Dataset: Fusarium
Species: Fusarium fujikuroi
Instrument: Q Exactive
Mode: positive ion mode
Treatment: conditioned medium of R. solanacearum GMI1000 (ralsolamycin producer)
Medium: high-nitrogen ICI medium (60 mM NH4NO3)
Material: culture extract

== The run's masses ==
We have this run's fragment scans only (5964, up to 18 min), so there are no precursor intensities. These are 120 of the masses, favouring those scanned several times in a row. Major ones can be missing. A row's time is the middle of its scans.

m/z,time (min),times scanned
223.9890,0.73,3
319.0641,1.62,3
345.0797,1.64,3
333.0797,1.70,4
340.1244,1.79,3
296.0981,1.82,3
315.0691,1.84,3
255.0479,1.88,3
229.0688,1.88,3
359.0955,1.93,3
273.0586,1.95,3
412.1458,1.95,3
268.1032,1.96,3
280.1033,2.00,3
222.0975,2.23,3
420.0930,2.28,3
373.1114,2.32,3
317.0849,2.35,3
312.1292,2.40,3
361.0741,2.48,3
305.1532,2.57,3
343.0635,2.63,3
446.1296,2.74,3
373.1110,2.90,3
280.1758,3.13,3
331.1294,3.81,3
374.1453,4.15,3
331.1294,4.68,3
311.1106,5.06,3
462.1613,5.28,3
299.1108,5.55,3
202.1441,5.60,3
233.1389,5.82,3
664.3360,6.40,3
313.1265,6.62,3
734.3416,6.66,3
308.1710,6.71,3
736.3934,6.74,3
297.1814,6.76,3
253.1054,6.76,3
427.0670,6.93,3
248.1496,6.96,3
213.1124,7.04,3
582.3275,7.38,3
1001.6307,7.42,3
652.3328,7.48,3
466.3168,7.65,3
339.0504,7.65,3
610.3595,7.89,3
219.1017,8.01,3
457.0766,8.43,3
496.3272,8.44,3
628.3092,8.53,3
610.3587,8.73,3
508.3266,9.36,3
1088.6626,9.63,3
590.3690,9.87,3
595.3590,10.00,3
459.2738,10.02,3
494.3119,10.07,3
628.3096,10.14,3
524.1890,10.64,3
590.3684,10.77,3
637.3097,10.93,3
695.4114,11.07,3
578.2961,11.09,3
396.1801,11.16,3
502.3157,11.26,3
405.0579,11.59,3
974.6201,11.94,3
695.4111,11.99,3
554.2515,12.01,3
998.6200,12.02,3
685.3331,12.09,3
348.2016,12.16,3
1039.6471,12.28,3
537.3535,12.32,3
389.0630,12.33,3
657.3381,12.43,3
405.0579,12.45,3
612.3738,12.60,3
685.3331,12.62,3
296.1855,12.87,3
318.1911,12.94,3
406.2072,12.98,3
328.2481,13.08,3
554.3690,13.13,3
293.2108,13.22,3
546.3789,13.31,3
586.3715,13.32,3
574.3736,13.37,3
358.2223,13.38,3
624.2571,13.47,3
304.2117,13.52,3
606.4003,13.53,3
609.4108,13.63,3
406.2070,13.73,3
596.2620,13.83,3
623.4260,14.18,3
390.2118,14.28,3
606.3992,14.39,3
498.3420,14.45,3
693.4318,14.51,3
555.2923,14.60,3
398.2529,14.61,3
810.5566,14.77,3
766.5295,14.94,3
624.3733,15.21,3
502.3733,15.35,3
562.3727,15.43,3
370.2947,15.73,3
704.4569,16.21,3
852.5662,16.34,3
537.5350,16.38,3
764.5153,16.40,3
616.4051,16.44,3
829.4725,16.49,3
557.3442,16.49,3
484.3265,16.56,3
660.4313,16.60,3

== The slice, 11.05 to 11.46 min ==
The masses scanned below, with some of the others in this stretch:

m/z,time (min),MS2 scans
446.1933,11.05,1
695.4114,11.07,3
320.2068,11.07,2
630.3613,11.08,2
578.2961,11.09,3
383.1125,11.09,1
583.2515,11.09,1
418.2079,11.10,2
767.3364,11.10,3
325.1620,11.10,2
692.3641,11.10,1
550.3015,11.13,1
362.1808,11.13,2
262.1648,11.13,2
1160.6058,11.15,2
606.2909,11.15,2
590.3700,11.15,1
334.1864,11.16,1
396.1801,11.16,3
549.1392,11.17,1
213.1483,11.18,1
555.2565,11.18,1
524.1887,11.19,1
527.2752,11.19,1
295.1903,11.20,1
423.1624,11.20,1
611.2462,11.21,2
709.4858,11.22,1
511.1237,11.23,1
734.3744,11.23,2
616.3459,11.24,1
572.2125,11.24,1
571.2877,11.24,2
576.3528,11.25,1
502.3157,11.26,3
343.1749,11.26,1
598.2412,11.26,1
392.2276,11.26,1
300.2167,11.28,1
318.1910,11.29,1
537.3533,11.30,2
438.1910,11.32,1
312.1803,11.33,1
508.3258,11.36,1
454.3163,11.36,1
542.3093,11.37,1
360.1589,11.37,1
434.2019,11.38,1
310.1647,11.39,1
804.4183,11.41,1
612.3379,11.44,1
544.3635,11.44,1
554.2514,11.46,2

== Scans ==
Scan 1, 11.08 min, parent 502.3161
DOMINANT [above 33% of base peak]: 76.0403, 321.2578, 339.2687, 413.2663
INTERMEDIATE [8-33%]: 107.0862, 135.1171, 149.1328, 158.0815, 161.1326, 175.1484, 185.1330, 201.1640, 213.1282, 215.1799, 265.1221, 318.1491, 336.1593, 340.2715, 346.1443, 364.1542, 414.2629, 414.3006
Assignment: Tentative composition C29H44NO6+. This ion alone may not settle the call. Confidence 0.77.
Annotated peaks:
m/z 414.3006 C26H40NO3+ loss of C3H4O3
m/z 339.2687 C24H35O+ loss of C5H9NO5
m/z 336.1593 C18H24O6+•
m/z 321.2578 C24H33+ loss of C5H11NO6
m/z 265.1221 C18H17O2+
m/z 215.1799 C16H23+
m/z 213.1282 C15H17O+
m/z 201.1640 C15H21+
m/z 185.1330 C14H17+
m/z 175.1484 C13H19+
m/z 161.1326 C12H17+
m/z 158.0815 C7H12NO3+
m/z 149.1328 C11H17+
m/z 135.1171 C10H15+
m/z 107.0862 C8H11+
m/z 76.0403 C2H6NO2+

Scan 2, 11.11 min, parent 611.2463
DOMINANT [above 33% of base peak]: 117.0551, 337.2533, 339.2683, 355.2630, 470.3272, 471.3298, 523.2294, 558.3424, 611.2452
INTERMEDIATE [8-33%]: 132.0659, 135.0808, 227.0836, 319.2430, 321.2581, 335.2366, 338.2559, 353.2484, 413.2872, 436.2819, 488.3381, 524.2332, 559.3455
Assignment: Small ions: 135.0808 C9H11O+, 132.0659 C5H10NO3+, 117.0551 C5H9O3+.

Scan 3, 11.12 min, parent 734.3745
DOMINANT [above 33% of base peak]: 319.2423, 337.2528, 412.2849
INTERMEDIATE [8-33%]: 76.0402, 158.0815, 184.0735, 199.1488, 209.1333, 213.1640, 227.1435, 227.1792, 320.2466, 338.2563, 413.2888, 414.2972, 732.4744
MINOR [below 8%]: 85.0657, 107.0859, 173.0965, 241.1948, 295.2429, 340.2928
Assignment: Small ions: 158.0815 C7H12NO3+, 107.0859 C8H11+, 85.0657 C5H9O+, 76.0402 C2H6NO2+.

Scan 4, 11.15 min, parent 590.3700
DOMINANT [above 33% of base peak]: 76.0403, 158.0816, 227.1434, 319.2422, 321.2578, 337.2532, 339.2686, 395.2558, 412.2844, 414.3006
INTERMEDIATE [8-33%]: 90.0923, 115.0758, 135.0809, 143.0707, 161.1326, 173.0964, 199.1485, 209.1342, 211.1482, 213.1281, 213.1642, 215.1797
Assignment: Tentative composition C33H52NO8+. This ion alone may not settle the call. Confidence 0.66.
Annotated peaks:
m/z 414.3006 C26H40NO3+ loss of C7H12O5
m/z 412.2844 C26H38NO3+ loss of C7H14O5
m/z 339.2686 C24H35O+
m/z 337.2532 C24H33O+
m/z 321.2578 C24H33+
m/z 319.2422 C24H31+
m/z 227.1434 C16H19O+
m/z 215.1797 C16H23+
m/z 213.1642 C16H21+
m/z 213.1281 C15H17O+
m/z 211.1482 C16H19+
m/z 209.1342 C16H17+
m/z 199.1485 C15H19+
m/z 173.0964 C12H13O+
m/z 161.1326 C12H17+
m/z 158.0816 C7H12NO3+
m/z 135.0809 C9H11O+
m/z 115.0758 C6H11O2+
m/z 90.0923 C4H12NO+
m/z 76.0403 C2H6NO2+

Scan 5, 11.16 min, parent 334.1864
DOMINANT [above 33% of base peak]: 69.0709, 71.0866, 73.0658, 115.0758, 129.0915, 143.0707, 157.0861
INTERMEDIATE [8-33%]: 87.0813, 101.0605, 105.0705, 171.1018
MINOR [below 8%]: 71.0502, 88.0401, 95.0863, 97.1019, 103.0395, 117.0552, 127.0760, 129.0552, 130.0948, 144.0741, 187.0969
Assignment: Ion C15H28NO7+, likely [M+NH4]+ of C15H24O7; structure open. Confidence 0.87.
Annotated peaks:
m/z 187.0969 C9H15O4+ loss of C6H13NO3
m/z 171.1018 C9H15O3+ loss of C6H13NO4
m/z 157.0861 C8H13O3+ loss of C7H15NO4
m/z 129.0915 C7H13O2+
m/z 129.0552 C6H9O3+
m/z 127.0760 C7H11O2+
m/z 117.0552 C5H9O3+
m/z 115.0758 C6H11O2+
m/z 105.0705 C8H9+
m/z 103.0395 C4H7O3+
m/z 101.0605 C5H9O2+
m/z 97.1019 C7H13+
m/z 95.0863 C7H11+
m/z 87.0813 C5H11O+
m/z 73.0658 C4H9O+
m/z 71.0866 C5H11+
m/z 71.0502 C4H7O+
m/z 69.0709 C5H9+

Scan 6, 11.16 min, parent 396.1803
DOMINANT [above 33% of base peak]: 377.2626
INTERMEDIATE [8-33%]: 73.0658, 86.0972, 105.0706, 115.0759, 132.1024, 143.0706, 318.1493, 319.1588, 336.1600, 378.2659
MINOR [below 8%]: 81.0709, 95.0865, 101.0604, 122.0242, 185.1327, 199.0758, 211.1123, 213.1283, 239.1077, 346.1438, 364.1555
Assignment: Tentative composition C23H26NO5+. Confidence 0.59.
Annotated peaks:
m/z 364.1555 C22H22NO4+ loss of CH4O
m/z 346.1438 C22H20NO3+
m/z 336.1600 C21H22NO3+ loss of C2H4O2
m/z 318.1493 C21H20NO2+ loss of C2H6O3
m/z 239.1077 C16H15O2+ loss of C7H11NO3
m/z 213.1283 C15H17O+ loss of C8H9NO4
m/z 211.1123 C15H15O+ loss of C8H11NO4
m/z 199.0758 C13H11O2+ loss of C10H15NO3
m/z 185.1327 C14H17+
m/z 132.1024 C6H14NO2+
m/z 122.0242 C6H4NO2+
m/z 115.0759 C6H11O2+
m/z 105.0706 C8H9+
m/z 101.0604 C5H9O2+
m/z 95.0865 C7H11+
m/z 86.0972 C5H12N+
m/z 81.0709 C6H9+
m/z 73.0658 C4H9O+

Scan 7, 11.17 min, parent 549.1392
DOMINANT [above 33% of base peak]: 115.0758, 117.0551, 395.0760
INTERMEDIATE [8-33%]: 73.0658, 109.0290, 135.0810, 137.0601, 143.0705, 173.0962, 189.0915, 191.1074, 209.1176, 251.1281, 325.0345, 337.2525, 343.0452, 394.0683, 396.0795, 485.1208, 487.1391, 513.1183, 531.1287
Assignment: Level 4: C29H24O11 | [M+H]+.
Annotated peaks:
m/z 531.1287 C29H23O10+ loss of H2O
m/z 513.1183 C29H21O9+ loss of 2 H2O
m/z 487.1391 C28H23O8+ loss of CH2O3
m/z 395.0760 C21H15O8+ loss of C8H10O3
m/z 394.0683 C21H14O8+•
m/z 343.0452 C17H11O8+
m/z 325.0345 C17H9O7+
m/z 191.1074 C12H15O2+
m/z 189.0915 C12H13O2+
m/z 173.0962 C12H13O+
m/z 137.0601 C8H9O2+
m/z 135.0810 C9H11O+
m/z 117.0551 C5H9O3+
m/z 115.0758 C6H11O2+
m/z 109.0290 C6H5O2+
m/z 73.0658 C4H9O+

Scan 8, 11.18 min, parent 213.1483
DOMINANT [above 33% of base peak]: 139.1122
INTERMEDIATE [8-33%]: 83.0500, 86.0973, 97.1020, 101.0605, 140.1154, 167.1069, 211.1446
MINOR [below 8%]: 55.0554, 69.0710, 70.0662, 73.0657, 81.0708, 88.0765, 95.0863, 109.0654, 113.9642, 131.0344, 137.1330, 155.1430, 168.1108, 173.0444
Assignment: Neutral losses: C2H6O to 167.1069. Small ions: 139.1122 C9H15O+, 137.1330 C10H17+, 109.0654 C7H9O+, 101.0605 C5H9O2+, 97.1020 C7H13+, 95.0863 C7H11+, 83.0500 C5H7O+, 81.0708 C6H9+, 73.0657 C4H9O+.

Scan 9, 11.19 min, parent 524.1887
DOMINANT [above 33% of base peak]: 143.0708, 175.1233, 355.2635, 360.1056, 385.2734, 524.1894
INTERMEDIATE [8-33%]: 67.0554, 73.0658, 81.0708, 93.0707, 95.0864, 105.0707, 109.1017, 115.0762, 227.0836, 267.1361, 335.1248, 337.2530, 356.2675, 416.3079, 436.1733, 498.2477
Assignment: Small ions: 115.0762 C6H11O2+, 109.1017 C8H13+, 105.0707 C8H9+, 95.0864 C7H11+, 93.0707 C7H9+, 81.0708 C6H9+.

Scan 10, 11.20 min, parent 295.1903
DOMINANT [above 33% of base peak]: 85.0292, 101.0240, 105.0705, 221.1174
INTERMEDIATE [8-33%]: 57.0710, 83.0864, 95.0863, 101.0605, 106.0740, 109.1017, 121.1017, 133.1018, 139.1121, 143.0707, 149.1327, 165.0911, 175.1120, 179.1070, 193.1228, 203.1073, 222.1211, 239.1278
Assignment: Ion C17H27O4+, likely [M+H]+ of C17H26O4; structure open. Confidence 0.94.
Annotated peaks:
m/z 239.1278 C13H19O4+ loss of C4H8
m/z 221.1174 C13H17O3+ loss of C4H10O
m/z 193.1228 C12H17O2+ loss of C5H10O2
m/z 179.1070 C11H15O2+ loss of C6H12O2
m/z 175.1120 C12H15O+ loss of C5H12O3
m/z 165.0911 C10H13O2+ loss of C7H14O2
m/z 149.1327 C11H17+ loss of C6H10O4
m/z 139.1121 C9H15O+ loss of C8H12O3
m/z 133.1018 C10H13+ loss of C7H14O4
m/z 121.1017 C9H13+ loss of C8H14O4
m/z 109.1017 C8H13+ loss of C9H14O4
m/z 105.0705 C8H9+ loss of C9H18O4
m/z 101.0605 C5H9O2+ loss of C12H18O2
m/z 101.0240 C4H5O3+ loss of C13H22O
m/z 95.0863 C7H11+
m/z 85.0292 C4H5O2+
m/z 83.0864 C6H11+
m/z 57.0710 C4H9+

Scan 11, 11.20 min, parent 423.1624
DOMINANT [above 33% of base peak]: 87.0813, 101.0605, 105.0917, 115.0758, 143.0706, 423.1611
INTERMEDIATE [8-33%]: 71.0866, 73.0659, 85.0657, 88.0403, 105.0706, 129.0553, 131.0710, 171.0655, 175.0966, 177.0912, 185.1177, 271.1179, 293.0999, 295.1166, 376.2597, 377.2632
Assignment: Small ions: 131.0710 C6H11O3+, 129.0553 C6H9O3+, 115.0758 C6H11O2+, 105.0917 C5H13O2+, 105.0706 C8H9+, 101.0605 C5H9O2+, 88.0403 C3H6NO2+, 87.0813 C5H11O+, 85.0657 C5H9O+.

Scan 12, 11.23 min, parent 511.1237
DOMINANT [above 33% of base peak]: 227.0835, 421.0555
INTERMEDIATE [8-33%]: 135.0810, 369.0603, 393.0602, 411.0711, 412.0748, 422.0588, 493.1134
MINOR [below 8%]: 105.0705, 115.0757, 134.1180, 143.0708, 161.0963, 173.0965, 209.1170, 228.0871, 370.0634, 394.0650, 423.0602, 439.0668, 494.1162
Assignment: Small ions: 135.0810 C9H11O+.

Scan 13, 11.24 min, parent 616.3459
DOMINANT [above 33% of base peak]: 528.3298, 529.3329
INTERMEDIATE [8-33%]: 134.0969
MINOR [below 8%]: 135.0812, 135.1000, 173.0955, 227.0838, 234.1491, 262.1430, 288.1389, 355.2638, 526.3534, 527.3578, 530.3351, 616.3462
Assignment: Tentative composition C32H51NNaO9+. This ion alone may not settle the call. Confidence 0.77.
Annotated peaks:
m/z 616.3462 C32H51NNaO9+ (precursor)
m/z 528.3298 C29H47NNaO6+ loss of C3H4O3
m/z 134.0969 C9H12N+

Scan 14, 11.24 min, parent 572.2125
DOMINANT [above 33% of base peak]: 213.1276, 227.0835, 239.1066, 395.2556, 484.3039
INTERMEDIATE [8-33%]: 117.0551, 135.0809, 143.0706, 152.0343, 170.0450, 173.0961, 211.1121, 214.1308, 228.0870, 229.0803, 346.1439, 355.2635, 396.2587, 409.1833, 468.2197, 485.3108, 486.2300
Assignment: Small ions: 135.0809 C9H11O+, 117.0551 C5H9O3+.

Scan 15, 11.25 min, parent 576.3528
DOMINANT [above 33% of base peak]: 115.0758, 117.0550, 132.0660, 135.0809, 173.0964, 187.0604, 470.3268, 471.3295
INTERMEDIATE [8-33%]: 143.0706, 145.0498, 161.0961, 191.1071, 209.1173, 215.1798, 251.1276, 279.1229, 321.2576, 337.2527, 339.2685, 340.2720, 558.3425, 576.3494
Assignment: Tentative composition C32H50NO8+. Confidence 0.65.
Annotated peaks:
m/z 576.3494 C32H50NO8+ (precursor)
m/z 558.3425 C32H48NO7+ loss of H2O
m/z 470.3268 C29H44NO4+ loss of C3H6O4
m/z 339.2685 C24H35O+
m/z 337.2527 C24H33O+
m/z 321.2576 C24H33+
m/z 279.1229 C15H19O5+
m/z 251.1276 C14H19O4+
m/z 215.1798 C16H23+
m/z 209.1173 C12H17O3+
m/z 191.1071 C12H15O2+
m/z 187.0604 C8H11O5+
m/z 173.0964 C12H13O+
m/z 161.0961 C11H13O+
m/z 145.0498 C6H9O4+
m/z 135.0809 C9H11O+
m/z 132.0660 C5H10NO3+
m/z 117.0550 C5H9O3+
m/z 115.0758 C6H11O2+

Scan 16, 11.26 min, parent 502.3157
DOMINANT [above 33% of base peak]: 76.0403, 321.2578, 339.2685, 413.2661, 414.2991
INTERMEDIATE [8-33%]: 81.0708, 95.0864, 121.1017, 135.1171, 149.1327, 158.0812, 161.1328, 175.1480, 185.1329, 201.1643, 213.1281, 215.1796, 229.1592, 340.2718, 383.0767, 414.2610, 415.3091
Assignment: Tentative composition C29H44NO6+. This ion alone may not settle the call. Confidence 0.78.
Annotated peaks:
m/z 415.3091 C26H41NO3+•
m/z 339.2685 C24H35O+ loss of C5H9NO5
m/z 321.2578 C24H33+ loss of C5H11NO6
m/z 229.1592 C16H21O+
m/z 215.1796 C16H23+
m/z 213.1281 C15H17O+
m/z 201.1643 C15H21+
m/z 185.1329 C14H17+
m/z 175.1480 C13H19+
m/z 161.1328 C12H17+
m/z 158.0812 C7H12NO3+
m/z 149.1327 C11H17+
m/z 135.1171 C10H15+
m/z 121.1017 C9H13+
m/z 95.0864 C7H11+
m/z 81.0708 C6H9+
m/z 76.0403 C2H6NO2+

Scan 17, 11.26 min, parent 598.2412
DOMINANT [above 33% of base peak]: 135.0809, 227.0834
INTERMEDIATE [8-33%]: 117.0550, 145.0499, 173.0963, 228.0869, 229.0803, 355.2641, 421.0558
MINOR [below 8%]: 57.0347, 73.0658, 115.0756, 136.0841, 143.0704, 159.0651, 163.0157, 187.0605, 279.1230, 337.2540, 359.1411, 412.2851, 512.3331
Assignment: Formula candidates: C28H41NO11P+ 0.12. Small ions: 135.0809 C9H11O+, 117.0550 C5H9O3+.

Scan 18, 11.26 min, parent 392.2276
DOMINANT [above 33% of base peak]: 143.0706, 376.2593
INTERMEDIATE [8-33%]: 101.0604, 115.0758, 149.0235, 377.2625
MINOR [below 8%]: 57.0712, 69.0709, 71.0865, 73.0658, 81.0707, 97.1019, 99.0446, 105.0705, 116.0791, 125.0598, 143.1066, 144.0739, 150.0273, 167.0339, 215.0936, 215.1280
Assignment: Ion C18H34NO8+, likely [M+NH4]+ of C18H30O8; structure open. Confidence 0.95.
Annotated peaks:
m/z 215.1280 C11H19O4+ loss of C7H15NO4
m/z 149.0235 C8H5O3+
m/z 115.0758 C6H11O2+
m/z 101.0604 C5H9O2+
m/z 73.0658 C4H9O+
m/z 71.0865 C5H11+

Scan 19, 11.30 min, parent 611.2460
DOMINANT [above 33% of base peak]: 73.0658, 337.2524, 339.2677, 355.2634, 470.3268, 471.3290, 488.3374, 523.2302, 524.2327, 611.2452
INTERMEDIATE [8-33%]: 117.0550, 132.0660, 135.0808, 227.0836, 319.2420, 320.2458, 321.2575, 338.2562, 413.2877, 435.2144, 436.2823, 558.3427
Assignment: Neutral losses: C6H8O6 to 435.2144. Small ions: 135.0808 C9H11O+, 132.0660 C5H10NO3+, 117.0550 C5H9O3+.

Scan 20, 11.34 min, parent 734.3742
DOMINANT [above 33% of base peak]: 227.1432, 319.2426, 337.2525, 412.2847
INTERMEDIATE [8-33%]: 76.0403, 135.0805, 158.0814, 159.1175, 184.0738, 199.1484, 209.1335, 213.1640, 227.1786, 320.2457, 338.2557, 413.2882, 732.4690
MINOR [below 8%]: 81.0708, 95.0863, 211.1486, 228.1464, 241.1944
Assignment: Formula candidates: C33H61NNaO13S+ 0.19. Small ions: 159.1175 C12H15+, 95.0863 C7H11+, 81.0708 C6H9+.

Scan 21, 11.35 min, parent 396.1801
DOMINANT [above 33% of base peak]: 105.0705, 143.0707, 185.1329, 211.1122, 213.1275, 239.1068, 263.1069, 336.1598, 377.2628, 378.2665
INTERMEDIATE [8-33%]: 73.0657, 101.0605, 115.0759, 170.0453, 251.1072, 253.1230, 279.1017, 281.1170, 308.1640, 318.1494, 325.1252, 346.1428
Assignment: Ion C23H26NO5+, likely [M+H]+ of C23H25NO5; structure open. Confidence 0.79.
Annotated peaks:
m/z 336.1598 C21H22NO3+ loss of C2H4O2
m/z 318.1494 C21H20NO2+ loss of C2H6O3
m/z 281.1170 C18H17O3+ loss of C5H9NO2
m/z 279.1017 C18H15O3+ loss of C5H11NO2
m/z 263.1069 C18H15O2+ loss of C5H11NO3
m/z 253.1230 C17H17O2+ loss of C6H9NO3
m/z 251.1072 C17H15O2+ loss of C6H11NO3
m/z 239.1068 C16H15O2+ loss of C7H11NO3
m/z 213.1275 C15H17O+ loss of C8H9NO4
m/z 211.1122 C15H15O+ loss of C8H11NO4
m/z 185.1329 C14H17+
m/z 170.0453 C7H8NO4+
m/z 115.0759 C6H11O2+
m/z 105.0705 C8H9+
m/z 101.0605 C5H9O2+
m/z 73.0657 C4H9O+

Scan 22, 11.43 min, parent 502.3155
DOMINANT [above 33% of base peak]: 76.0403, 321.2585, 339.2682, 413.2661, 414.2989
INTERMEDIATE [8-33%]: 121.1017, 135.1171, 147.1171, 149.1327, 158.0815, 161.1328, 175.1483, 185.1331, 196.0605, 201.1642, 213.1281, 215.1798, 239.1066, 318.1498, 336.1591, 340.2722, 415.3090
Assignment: Tentative composition C29H44NO6+. This ion alone may not settle the call. Confidence 0.77.
Annotated peaks:
m/z 415.3090 C26H41NO3+•
m/z 339.2682 C24H35O+ loss of C5H9NO5
m/z 336.1591 C18H24O6+•
m/z 321.2585 C24H33+ loss of C5H11NO6
m/z 239.1066 C16H15O2+
m/z 215.1798 C16H23+
m/z 213.1281 C15H17O+
m/z 201.1642 C15H21+
m/z 196.0605 C9H10NO4+
m/z 185.1331 C14H17+
m/z 175.1483 C13H19+
m/z 161.1328 C12H17+
m/z 158.0815 C7H12NO3+
m/z 149.1327 C11H17+
m/z 147.1171 C11H15+
m/z 135.1171 C10H15+
m/z 121.1017 C9H13+
m/z 76.0403 C2H6NO2+

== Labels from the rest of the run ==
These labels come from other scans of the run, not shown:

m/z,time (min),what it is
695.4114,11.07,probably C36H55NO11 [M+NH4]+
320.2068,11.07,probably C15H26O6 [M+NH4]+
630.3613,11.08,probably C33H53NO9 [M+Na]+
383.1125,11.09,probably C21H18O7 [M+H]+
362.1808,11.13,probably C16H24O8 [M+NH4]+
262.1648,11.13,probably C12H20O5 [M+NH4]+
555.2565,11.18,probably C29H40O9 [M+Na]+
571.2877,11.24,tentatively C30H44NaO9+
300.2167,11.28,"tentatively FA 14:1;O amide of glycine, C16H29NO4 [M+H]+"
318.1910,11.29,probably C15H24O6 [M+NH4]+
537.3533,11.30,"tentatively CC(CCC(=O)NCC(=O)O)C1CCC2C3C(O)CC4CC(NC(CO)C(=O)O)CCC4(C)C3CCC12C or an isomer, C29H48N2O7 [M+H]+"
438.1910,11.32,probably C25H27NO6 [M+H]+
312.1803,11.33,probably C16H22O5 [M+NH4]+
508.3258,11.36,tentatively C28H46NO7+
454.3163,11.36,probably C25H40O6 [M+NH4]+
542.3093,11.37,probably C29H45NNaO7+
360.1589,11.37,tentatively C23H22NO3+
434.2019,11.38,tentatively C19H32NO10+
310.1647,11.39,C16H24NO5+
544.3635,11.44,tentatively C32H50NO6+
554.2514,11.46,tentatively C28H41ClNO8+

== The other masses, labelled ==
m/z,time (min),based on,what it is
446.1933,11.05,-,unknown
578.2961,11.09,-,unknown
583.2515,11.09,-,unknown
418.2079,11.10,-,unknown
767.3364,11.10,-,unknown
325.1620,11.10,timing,probably [M+Na]+ of the molecule that gives 320.2068 (C15H26O6)
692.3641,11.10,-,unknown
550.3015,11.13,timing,probably [M+NH4]+ of the molecule that gives 555.2565 (C29H40O9)
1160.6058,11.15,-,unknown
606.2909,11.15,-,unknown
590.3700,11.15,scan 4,tentatively C33H52NO8+
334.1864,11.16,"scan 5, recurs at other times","probably C15H24O7 [M+NH4]+ (perhaps background, or a peak's tail)"
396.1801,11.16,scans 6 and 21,probably C23H25NO5 [M+H]+
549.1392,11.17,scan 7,probably C29H24O11 [M+H]+
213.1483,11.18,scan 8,unknown
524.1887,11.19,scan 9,unknown
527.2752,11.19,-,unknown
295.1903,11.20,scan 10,probably C17H26O4 [M+H]+
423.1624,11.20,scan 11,unknown
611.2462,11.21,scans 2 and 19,unknown
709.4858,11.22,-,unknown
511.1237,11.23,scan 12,unknown
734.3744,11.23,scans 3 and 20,unknown
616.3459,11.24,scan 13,tentatively C32H51NNaO9+
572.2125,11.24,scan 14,unknown
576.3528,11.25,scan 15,tentatively C32H50NO8+
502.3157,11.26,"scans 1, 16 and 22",tentatively C29H44NO6+
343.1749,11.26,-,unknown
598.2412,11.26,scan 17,unknown
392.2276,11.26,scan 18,probably C18H30O8 [M+NH4]+
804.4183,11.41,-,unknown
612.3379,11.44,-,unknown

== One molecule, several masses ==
- At 11.07 min, 2 masses probably come from one molecule, C15H26O6: 320.2068 [M+NH4]+ and 325.1620 [M+Na]+.
- At 11.18 min, 2 masses probably come from one molecule, C29H40O9: 555.2565 [M+Na]+ and 550.3015 [M+NH4]+.